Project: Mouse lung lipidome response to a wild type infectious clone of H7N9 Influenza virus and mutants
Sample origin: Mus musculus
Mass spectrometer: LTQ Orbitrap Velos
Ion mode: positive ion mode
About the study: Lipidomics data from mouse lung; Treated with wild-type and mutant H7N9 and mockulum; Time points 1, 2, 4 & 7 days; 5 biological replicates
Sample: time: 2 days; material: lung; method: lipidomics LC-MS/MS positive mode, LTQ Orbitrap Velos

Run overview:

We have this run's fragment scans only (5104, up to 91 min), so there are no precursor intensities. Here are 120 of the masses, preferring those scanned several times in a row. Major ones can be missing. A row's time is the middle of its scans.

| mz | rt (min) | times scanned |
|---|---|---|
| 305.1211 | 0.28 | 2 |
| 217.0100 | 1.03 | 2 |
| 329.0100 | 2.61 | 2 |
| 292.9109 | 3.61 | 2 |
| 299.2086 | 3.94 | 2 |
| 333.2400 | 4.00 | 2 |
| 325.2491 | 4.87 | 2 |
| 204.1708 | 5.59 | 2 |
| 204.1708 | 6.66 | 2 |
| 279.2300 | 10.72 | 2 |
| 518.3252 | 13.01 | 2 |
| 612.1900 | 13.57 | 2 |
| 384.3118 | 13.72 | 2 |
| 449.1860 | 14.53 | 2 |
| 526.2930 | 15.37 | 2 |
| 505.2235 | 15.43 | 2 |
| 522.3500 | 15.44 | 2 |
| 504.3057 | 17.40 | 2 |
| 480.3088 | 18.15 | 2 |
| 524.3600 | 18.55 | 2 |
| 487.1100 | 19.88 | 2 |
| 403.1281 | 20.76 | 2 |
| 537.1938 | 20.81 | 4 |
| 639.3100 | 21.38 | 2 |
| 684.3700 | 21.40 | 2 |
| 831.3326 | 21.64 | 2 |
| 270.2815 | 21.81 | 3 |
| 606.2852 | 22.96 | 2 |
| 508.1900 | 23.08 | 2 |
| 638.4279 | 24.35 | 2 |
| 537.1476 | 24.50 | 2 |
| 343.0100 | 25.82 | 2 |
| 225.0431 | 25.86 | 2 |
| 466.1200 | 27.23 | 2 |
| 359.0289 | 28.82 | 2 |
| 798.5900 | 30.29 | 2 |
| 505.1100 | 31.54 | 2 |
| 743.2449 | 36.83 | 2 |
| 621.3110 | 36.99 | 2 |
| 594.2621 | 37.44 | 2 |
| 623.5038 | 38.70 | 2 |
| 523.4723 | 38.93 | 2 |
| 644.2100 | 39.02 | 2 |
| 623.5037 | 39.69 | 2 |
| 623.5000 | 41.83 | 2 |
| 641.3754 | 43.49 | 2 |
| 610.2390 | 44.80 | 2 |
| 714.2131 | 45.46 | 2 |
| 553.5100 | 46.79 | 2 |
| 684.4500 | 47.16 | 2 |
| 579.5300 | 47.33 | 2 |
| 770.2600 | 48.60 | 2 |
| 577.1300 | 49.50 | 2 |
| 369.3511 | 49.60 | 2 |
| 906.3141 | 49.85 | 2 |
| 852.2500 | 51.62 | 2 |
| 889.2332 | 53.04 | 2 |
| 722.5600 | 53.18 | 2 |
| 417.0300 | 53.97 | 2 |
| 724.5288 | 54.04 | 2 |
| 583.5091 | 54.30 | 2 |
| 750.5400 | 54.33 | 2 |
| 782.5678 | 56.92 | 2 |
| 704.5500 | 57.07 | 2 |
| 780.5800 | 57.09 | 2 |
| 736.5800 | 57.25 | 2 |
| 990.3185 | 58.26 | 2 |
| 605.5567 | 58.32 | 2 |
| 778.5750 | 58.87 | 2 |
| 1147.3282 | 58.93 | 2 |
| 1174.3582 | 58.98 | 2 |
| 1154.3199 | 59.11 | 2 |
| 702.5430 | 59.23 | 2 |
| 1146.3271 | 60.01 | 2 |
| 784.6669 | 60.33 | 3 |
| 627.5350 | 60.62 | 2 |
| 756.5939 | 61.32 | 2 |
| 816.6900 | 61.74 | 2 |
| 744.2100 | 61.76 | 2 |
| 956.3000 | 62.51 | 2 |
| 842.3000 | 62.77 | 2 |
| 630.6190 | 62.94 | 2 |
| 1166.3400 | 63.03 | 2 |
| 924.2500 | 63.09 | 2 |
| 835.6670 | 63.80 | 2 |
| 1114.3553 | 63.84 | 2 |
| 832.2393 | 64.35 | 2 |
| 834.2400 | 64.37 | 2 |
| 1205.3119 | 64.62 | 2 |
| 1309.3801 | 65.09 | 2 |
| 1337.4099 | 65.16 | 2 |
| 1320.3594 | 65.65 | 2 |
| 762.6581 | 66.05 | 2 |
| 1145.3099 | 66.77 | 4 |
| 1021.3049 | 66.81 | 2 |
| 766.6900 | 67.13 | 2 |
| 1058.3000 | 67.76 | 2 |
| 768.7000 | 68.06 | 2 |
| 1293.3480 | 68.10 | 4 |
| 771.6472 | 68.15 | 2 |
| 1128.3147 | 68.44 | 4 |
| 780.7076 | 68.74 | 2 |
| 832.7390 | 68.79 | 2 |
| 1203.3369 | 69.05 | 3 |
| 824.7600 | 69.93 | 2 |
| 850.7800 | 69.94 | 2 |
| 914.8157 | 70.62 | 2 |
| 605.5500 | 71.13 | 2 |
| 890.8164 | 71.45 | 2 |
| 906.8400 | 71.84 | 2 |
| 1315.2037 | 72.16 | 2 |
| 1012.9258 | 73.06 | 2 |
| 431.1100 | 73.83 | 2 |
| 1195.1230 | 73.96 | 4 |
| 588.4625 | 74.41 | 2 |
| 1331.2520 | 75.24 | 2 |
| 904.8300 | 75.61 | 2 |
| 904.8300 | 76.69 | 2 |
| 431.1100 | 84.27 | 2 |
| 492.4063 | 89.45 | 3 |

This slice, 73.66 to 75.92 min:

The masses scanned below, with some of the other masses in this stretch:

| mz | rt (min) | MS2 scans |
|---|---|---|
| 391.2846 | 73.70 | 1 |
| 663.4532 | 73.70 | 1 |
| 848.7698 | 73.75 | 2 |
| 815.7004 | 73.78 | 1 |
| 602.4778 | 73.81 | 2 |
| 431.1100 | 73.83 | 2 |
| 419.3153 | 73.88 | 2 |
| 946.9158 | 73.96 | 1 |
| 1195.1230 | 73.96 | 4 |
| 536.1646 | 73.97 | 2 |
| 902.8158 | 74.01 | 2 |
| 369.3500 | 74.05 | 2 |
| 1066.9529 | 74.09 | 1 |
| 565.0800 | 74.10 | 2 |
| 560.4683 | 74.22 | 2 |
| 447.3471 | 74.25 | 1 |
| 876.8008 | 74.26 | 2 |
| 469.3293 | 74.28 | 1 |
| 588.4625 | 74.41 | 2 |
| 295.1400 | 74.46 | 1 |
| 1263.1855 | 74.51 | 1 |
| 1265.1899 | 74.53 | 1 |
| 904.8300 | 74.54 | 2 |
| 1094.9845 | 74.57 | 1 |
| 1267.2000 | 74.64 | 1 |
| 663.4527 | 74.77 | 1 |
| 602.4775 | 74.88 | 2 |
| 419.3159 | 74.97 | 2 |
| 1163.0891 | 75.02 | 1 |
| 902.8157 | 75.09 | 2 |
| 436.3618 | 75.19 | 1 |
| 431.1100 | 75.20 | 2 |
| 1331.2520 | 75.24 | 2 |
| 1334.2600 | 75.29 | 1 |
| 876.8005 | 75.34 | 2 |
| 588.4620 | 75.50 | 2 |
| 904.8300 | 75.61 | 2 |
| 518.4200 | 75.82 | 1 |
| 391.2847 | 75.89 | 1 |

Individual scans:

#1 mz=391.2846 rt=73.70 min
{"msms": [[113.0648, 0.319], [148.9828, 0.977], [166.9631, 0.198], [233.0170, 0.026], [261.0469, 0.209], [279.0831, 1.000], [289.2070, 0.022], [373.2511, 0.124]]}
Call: Best ion formula, uncertain: C24H39O4+. This scan alone may not settle the call. Some main peaks are unassigned, so the spectrum may be mixed.

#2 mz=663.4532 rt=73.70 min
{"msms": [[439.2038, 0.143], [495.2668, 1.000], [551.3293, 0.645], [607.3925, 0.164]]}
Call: C42H63O4P, seen as [M+H]+. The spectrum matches Tris(2,4-di-tert-butylphenyl)phosphate, CC(C)(C)c1ccc(OP(=O)(Oc2ccc(C(C)(C)C)cc2C(C)(C)C)Oc2ccc(C(C)(C)C)cc2C(C)(C)C)c(C(C)(C)C)c1 (MSI level 2).
Peak assignments: 439.2038: C26H32O4P+ | 495.2668: C30H40O4P+ | 551.3293: C34H48O4P+ | 607.3925: C38H56O4P+ loss of C4H8

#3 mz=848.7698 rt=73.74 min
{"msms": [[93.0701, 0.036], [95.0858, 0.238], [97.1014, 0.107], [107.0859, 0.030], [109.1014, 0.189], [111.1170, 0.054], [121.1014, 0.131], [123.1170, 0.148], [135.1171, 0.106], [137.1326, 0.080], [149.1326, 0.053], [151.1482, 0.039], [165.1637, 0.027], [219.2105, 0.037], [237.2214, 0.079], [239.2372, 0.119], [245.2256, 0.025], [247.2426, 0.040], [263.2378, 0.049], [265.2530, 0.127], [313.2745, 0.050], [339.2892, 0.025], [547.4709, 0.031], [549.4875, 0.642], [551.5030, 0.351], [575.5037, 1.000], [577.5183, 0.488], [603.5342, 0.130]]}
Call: Lipid: TG 50:2 (C53H98O6, [M+NH4]+). Sum composition; the individual chains are not resolved.
Peak assignments: 95.0858: C7H11+ | 97.1014: C7H13+ | 109.1014: C8H13+ | 111.1170: C8H15+ | 121.1014: C9H13+ | 123.1170: C9H15+ | 135.1171: C10H15+ | 137.1326: C10H17+ | 149.1326: C11H17+ | 237.2214: C16H29O+ | 239.2372: C16H31O+ | 263.2378: C18H31O+ | 265.2530: C18H33O+ | 313.2745: C19H37O3+ | 549.4875: C35H65O4+ | 551.5030: C35H67O4+ | 575.5037: C37H67O4+ | 577.5183: C37H69O4+ | 603.5342: C39H71O4+

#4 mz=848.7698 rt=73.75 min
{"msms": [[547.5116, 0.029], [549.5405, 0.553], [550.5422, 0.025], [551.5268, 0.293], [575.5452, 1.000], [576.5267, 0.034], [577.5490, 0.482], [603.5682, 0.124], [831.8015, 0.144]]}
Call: The ion is C53H102NO6+. This scan alone may not settle the call.

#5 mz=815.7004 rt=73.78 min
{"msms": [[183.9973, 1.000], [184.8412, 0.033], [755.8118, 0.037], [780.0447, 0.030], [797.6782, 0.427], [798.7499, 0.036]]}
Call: Best ion formula, uncertain: C47H96N2O6P+. This scan alone may not settle the call. Some main peaks are unassigned, so the spectrum may be mixed.

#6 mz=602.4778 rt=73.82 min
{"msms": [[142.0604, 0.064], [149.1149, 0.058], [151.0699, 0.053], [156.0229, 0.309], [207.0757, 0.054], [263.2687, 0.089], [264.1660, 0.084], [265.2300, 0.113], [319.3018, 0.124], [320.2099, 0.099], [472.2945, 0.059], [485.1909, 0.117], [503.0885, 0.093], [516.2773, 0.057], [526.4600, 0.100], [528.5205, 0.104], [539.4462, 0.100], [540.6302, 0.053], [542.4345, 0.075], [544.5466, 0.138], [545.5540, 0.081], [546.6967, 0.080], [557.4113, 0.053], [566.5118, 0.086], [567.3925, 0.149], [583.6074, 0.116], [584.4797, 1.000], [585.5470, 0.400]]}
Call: Best ion formula, uncertain: C37H64NO5+. This scan alone may not settle the call.

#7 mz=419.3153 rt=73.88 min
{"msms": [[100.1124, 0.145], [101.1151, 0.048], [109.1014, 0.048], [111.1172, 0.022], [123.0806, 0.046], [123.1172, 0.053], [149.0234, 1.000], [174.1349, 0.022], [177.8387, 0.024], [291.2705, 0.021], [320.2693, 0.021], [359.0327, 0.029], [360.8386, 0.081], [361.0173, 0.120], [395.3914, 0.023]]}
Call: Likely formula C26H42O4 ([M+H]+, ion C26H43O4+). Confidence 0.97.
Peak assignments: 109.1014: C8H13+ | 123.0806: C8H11O+ | 123.1172: C9H15+ | 149.0234: C8H5O3+

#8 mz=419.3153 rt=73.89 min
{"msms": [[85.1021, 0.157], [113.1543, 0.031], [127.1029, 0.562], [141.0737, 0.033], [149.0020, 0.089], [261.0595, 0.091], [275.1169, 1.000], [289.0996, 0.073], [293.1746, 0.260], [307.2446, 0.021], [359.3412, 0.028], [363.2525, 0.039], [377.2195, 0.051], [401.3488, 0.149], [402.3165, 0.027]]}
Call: The ion is C26H43O4+. This scan alone may not settle the call. Some main peaks are unassigned, so the spectrum may be mixed.

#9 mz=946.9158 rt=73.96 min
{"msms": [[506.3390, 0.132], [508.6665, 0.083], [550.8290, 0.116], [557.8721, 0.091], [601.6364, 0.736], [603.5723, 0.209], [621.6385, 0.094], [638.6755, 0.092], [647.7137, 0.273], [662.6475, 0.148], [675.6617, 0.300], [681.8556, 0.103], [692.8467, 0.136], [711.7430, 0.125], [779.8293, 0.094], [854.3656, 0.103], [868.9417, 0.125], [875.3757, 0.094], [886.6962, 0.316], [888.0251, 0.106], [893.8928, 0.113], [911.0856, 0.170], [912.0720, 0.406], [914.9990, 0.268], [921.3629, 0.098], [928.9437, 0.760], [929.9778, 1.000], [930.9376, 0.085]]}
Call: Best ion formula, uncertain: C61H120NO5+.

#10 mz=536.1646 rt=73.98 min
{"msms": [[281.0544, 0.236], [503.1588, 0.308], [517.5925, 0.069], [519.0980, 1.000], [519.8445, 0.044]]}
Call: Reads as siloxane background ion. This scan alone may not settle the call. Confidence 0.93.

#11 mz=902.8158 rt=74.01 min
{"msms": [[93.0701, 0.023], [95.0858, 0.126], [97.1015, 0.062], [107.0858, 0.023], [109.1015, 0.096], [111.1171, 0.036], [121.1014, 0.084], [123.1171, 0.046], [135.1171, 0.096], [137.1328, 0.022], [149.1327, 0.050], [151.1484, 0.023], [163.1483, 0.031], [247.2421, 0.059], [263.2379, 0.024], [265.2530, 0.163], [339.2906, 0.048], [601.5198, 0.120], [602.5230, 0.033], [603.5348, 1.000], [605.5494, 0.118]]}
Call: [M+NH4]+ of TG 54:3, C57H104O6 (rule-based lipid annotation). Sum composition; the individual chains are not resolved.
Peak assignments: 95.0858: C7H11+ | 97.1015: C7H13+ | 109.1015: C8H13+ | 121.1014: C9H13+ | 123.1171: C9H15+ | 135.1171: C10H15+ | 149.1327: C11H17+ | 247.2421: C18H31+ | 265.2530: C18H33O+ | 339.2906: C21H39O3+ | 601.5198: C39H69O4+ | 603.5348: C39H71O4+ | 605.5494: C39H73O4+

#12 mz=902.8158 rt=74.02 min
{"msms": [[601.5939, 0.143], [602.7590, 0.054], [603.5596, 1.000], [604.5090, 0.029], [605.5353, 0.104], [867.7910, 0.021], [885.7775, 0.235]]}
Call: Best ion formula, uncertain: C57H108NO6+. This scan alone may not settle the call. Confidence 0.74.
Peak assignments: 601.5939: C41H77O2+

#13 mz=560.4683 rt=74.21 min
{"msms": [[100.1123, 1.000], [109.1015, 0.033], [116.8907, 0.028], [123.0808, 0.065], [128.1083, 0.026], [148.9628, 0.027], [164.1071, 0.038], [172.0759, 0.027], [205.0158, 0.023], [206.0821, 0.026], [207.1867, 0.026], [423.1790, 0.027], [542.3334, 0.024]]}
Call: The ion is C35H62NO4+. Confidence 0.92.
Peak assignments: 100.1123: C6H14N+ | 123.0808: C8H11O+

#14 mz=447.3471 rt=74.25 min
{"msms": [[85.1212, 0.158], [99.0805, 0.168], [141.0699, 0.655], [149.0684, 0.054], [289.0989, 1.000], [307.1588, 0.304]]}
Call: Best ion formula, uncertain: C28H47O4+. Some main peaks are unassigned, so the spectrum may be mixed.

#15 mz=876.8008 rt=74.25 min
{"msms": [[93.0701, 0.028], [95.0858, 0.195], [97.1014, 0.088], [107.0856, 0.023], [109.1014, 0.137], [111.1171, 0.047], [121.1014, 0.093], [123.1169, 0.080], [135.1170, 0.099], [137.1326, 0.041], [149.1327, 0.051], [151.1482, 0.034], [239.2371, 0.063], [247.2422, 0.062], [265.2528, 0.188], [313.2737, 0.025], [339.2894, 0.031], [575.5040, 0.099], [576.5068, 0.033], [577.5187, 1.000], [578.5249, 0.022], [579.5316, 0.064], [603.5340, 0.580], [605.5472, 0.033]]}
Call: [M+NH4]+ of TG 52:2, C55H102O6 (rule-based lipid annotation).
Peak assignments: 95.0858: C7H11+ | 97.1014: C7H13+ | 109.1014: C8H13+ | 111.1171: C8H15+ | 121.1014: C9H13+ | 123.1169: C9H15+ | 135.1170: C10H15+ | 137.1326: C10H17+ | 149.1327: C11H17+ | 239.2371: C16H31O+ | 247.2422: C18H31+ | 265.2528: C18H33O+ | 575.5040: C37H67O4+ | 577.5187: C37H69O4+ | 603.5340: C39H71O4+

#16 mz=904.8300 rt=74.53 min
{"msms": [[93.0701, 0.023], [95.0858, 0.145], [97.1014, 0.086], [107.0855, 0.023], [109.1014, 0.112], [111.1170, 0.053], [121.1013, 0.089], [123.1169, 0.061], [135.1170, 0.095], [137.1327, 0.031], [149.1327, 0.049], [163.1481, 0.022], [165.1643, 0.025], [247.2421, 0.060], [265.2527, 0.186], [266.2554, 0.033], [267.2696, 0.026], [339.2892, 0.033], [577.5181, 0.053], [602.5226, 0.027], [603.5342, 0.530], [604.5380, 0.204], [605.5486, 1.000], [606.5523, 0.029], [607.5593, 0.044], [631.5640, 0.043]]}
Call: Lipid: TG 54:2 (C57H106O6, [M+NH4]+).
Peak assignments: 95.0858: C7H11+ | 97.1014: C7H13+ | 109.1014: C8H13+ | 111.1170: C8H15+ | 121.1013: C9H13+ | 123.1169: C9H15+ | 135.1170: C10H15+ | 149.1327: C11H17+ | 247.2421: C18H31+ | 265.2527: C18H33O+ | 577.5181: C37H69O4+ | 603.5342: C39H71O4+

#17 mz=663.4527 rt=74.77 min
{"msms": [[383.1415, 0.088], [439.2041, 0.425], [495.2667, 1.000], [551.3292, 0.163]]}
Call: Neutral formula C42H63O4P ([M+H]+); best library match Tris(2,4-di-tert-butylphenyl)phosphate, SMILES CC(C)(C)c1ccc(OP(=O)(Oc2ccc(C(C)(C)C)cc2C(C)(C)C)Oc2ccc(C(C)(C)C)cc2C(C)(C)C)c(C(C)(C)C)c1. Stereochemistry is not determined.
Peak assignments: 383.1415: C22H24O4P+ | 439.2041: C26H32O4P+ | 495.2667: C30H40O4P+ | 551.3292: C34H48O4P+

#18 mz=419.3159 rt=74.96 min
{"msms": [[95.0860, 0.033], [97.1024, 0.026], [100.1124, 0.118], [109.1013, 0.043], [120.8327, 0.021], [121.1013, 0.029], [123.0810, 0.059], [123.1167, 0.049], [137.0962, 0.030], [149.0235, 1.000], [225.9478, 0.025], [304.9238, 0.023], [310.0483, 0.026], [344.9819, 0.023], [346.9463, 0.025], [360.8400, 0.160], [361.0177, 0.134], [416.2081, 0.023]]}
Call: Likely formula C26H42O4 ([M+H]+, ion C26H43O4+). Confidence 0.96. Class: Benzene and substituted derivatives.
Peak assignments: 109.1013: C8H13+ | 123.0810: C8H11O+ | 123.1167: C9H15+ | 149.0235: C8H5O3+

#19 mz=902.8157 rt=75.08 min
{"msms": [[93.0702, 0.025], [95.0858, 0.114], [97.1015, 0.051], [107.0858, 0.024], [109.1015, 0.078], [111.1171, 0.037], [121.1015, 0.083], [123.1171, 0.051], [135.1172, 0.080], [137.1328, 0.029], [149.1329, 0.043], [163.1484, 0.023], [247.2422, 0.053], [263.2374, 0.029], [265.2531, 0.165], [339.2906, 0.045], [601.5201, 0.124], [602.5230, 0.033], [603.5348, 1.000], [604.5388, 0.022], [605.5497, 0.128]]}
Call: [M+NH4]+ of TG 54:3, C57H104O6 (rule-based lipid annotation).
Peak assignments: 95.0858: C7H11+ | 97.1015: C7H13+ | 109.1015: C8H13+ | 121.1015: C9H13+ | 123.1171: C9H15+ | 135.1172: C10H15+ | 149.1329: C11H17+ | 247.2422: C18H31+ | 265.2531: C18H33O+ | 339.2906: C21H39O3+ | 601.5201: C39H69O4+ | 603.5348: C39H71O4+ | 605.5497: C39H73O4+

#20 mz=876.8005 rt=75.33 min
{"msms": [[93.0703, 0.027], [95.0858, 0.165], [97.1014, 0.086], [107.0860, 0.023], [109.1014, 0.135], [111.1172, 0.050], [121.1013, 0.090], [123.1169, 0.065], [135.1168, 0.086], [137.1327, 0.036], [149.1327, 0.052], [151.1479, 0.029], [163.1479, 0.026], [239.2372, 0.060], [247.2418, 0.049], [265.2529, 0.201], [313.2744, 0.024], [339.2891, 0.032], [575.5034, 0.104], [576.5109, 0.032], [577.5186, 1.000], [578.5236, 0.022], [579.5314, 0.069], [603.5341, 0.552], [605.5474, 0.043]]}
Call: Level 3: TG 52:2 | C55H102O6 | [M+NH4]+. Sum composition; the individual chains are not resolved.
Peak assignments: 95.0858: C7H11+ | 97.1014: C7H13+ | 109.1014: C8H13+ | 111.1172: C8H15+ | 121.1013: C9H13+ | 123.1169: C9H15+ | 135.1168: C10H15+ | 149.1327: C11H17+ | 239.2372: C16H31O+ | 247.2418: C18H31+ | 265.2529: C18H33O+ | 575.5034: C37H67O4+ | 577.5186: C37H69O4+ | 603.5341: C39H71O4+

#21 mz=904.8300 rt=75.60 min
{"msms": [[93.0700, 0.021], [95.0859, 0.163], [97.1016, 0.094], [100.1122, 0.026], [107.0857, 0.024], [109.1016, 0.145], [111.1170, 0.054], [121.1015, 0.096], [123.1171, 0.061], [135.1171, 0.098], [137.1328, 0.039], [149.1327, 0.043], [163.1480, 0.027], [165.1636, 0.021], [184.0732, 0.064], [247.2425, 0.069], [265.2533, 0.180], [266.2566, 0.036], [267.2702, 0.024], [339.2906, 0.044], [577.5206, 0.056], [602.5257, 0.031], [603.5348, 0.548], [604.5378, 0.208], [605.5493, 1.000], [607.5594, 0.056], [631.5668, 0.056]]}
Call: triacylglycerol; TG 54:2; C57H106O6; [M+NH4]+.
Peak assignments: 95.0859: C7H11+ | 97.1016: C7H13+ | 109.1016: C8H13+ | 111.1170: C8H15+ | 121.1015: C9H13+ | 123.1171: C9H15+ | 135.1171: C10H15+ | 149.1327: C11H17+ | 247.2425: C18H31+ | 265.2533: C18H33O+ | 339.2906: C21H39O3+ | 577.5206: C37H69O4+ | 603.5348: C39H71O4+ | 605.5493: C39H73O4+ | 631.5668: C41H75O4+

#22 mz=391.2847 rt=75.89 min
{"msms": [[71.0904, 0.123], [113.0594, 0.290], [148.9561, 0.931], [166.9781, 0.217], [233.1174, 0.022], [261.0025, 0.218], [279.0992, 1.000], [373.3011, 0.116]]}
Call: Best ion formula, uncertain: C24H39O4+. This scan alone may not settle the call. Some main peaks are unassigned, so the spectrum may be mixed.

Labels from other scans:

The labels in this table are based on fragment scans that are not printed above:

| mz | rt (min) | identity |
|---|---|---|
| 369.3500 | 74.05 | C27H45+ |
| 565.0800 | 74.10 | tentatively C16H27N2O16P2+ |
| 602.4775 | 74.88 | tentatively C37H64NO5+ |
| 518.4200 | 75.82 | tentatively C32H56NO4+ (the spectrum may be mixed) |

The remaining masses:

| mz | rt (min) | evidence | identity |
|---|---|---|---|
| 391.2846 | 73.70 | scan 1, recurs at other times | tentatively C24H39O4+ (the spectrum may be mixed) (perhaps background, or a peak's tail) |
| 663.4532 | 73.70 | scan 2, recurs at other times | putatively Tris(2,4-di-tert-butylphenyl)phosphate, C42H63O4P [M+H]+, usually a lab contaminant (perhaps background, or a peak's tail) |
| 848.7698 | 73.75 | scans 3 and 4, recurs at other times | TG 50:2, C53H98O6 [M+NH4]+ (perhaps background, or a peak's tail) |
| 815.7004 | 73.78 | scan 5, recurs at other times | tentatively C47H96N2O6P+ (the spectrum may be mixed) (perhaps background, or a peak's tail) |
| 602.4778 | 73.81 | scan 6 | tentatively C37H64NO5+ |
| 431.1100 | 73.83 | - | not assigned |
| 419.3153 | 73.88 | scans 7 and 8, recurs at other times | probably C26H42O4 [M+H]+ (perhaps background, or a peak's tail) |
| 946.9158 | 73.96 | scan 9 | tentatively C61H120NO5+ |
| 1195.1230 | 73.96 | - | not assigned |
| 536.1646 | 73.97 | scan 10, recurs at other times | probably a siloxane background ion (perhaps background, or a peak's tail) |
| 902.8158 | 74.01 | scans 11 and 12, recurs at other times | TG 54:3, C57H104O6 [M+NH4]+ (perhaps background, or a peak's tail) |
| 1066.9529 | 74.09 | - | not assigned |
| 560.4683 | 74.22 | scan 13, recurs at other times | C35H62NO4+ (perhaps background, or a peak's tail) |
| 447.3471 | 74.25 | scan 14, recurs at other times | tentatively C28H47O4+ (the spectrum may be mixed) (perhaps background, or a peak's tail) |
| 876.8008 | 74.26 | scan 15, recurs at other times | TG 52:2, C55H102O6 [M+NH4]+ (perhaps background, or a peak's tail) |
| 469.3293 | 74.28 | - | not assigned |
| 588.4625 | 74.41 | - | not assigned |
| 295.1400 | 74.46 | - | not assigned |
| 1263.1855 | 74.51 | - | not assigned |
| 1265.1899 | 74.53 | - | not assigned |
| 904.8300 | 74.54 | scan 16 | TG 54:2, C57H106O6 [M+NH4]+ |
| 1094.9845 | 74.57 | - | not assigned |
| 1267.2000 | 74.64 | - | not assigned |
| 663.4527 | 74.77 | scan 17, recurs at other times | putatively Tris(2,4-di-tert-butylphenyl)phosphate, C42H63O4P [M+H]+, usually a lab contaminant (perhaps background, or a peak's tail) |
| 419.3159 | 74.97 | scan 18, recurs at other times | probably C26H42O4 [M+H]+ (perhaps background, or a peak's tail) |
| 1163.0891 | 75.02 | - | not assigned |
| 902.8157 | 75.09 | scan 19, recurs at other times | TG 54:3, C57H104O6 [M+NH4]+ (perhaps background, or a peak's tail) |
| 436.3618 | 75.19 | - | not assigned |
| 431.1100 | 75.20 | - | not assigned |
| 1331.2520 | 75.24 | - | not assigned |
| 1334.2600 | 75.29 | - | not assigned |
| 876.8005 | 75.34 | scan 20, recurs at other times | TG 52:2, C55H102O6 [M+NH4]+ (perhaps background, or a peak's tail) |
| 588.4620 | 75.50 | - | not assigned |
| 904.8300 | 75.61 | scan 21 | TG 54:2, C57H106O6 [M+NH4]+ |
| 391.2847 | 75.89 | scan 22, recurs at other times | tentatively C24H39O4+ (the spectrum may be mixed) (perhaps background, or a peak's tail) |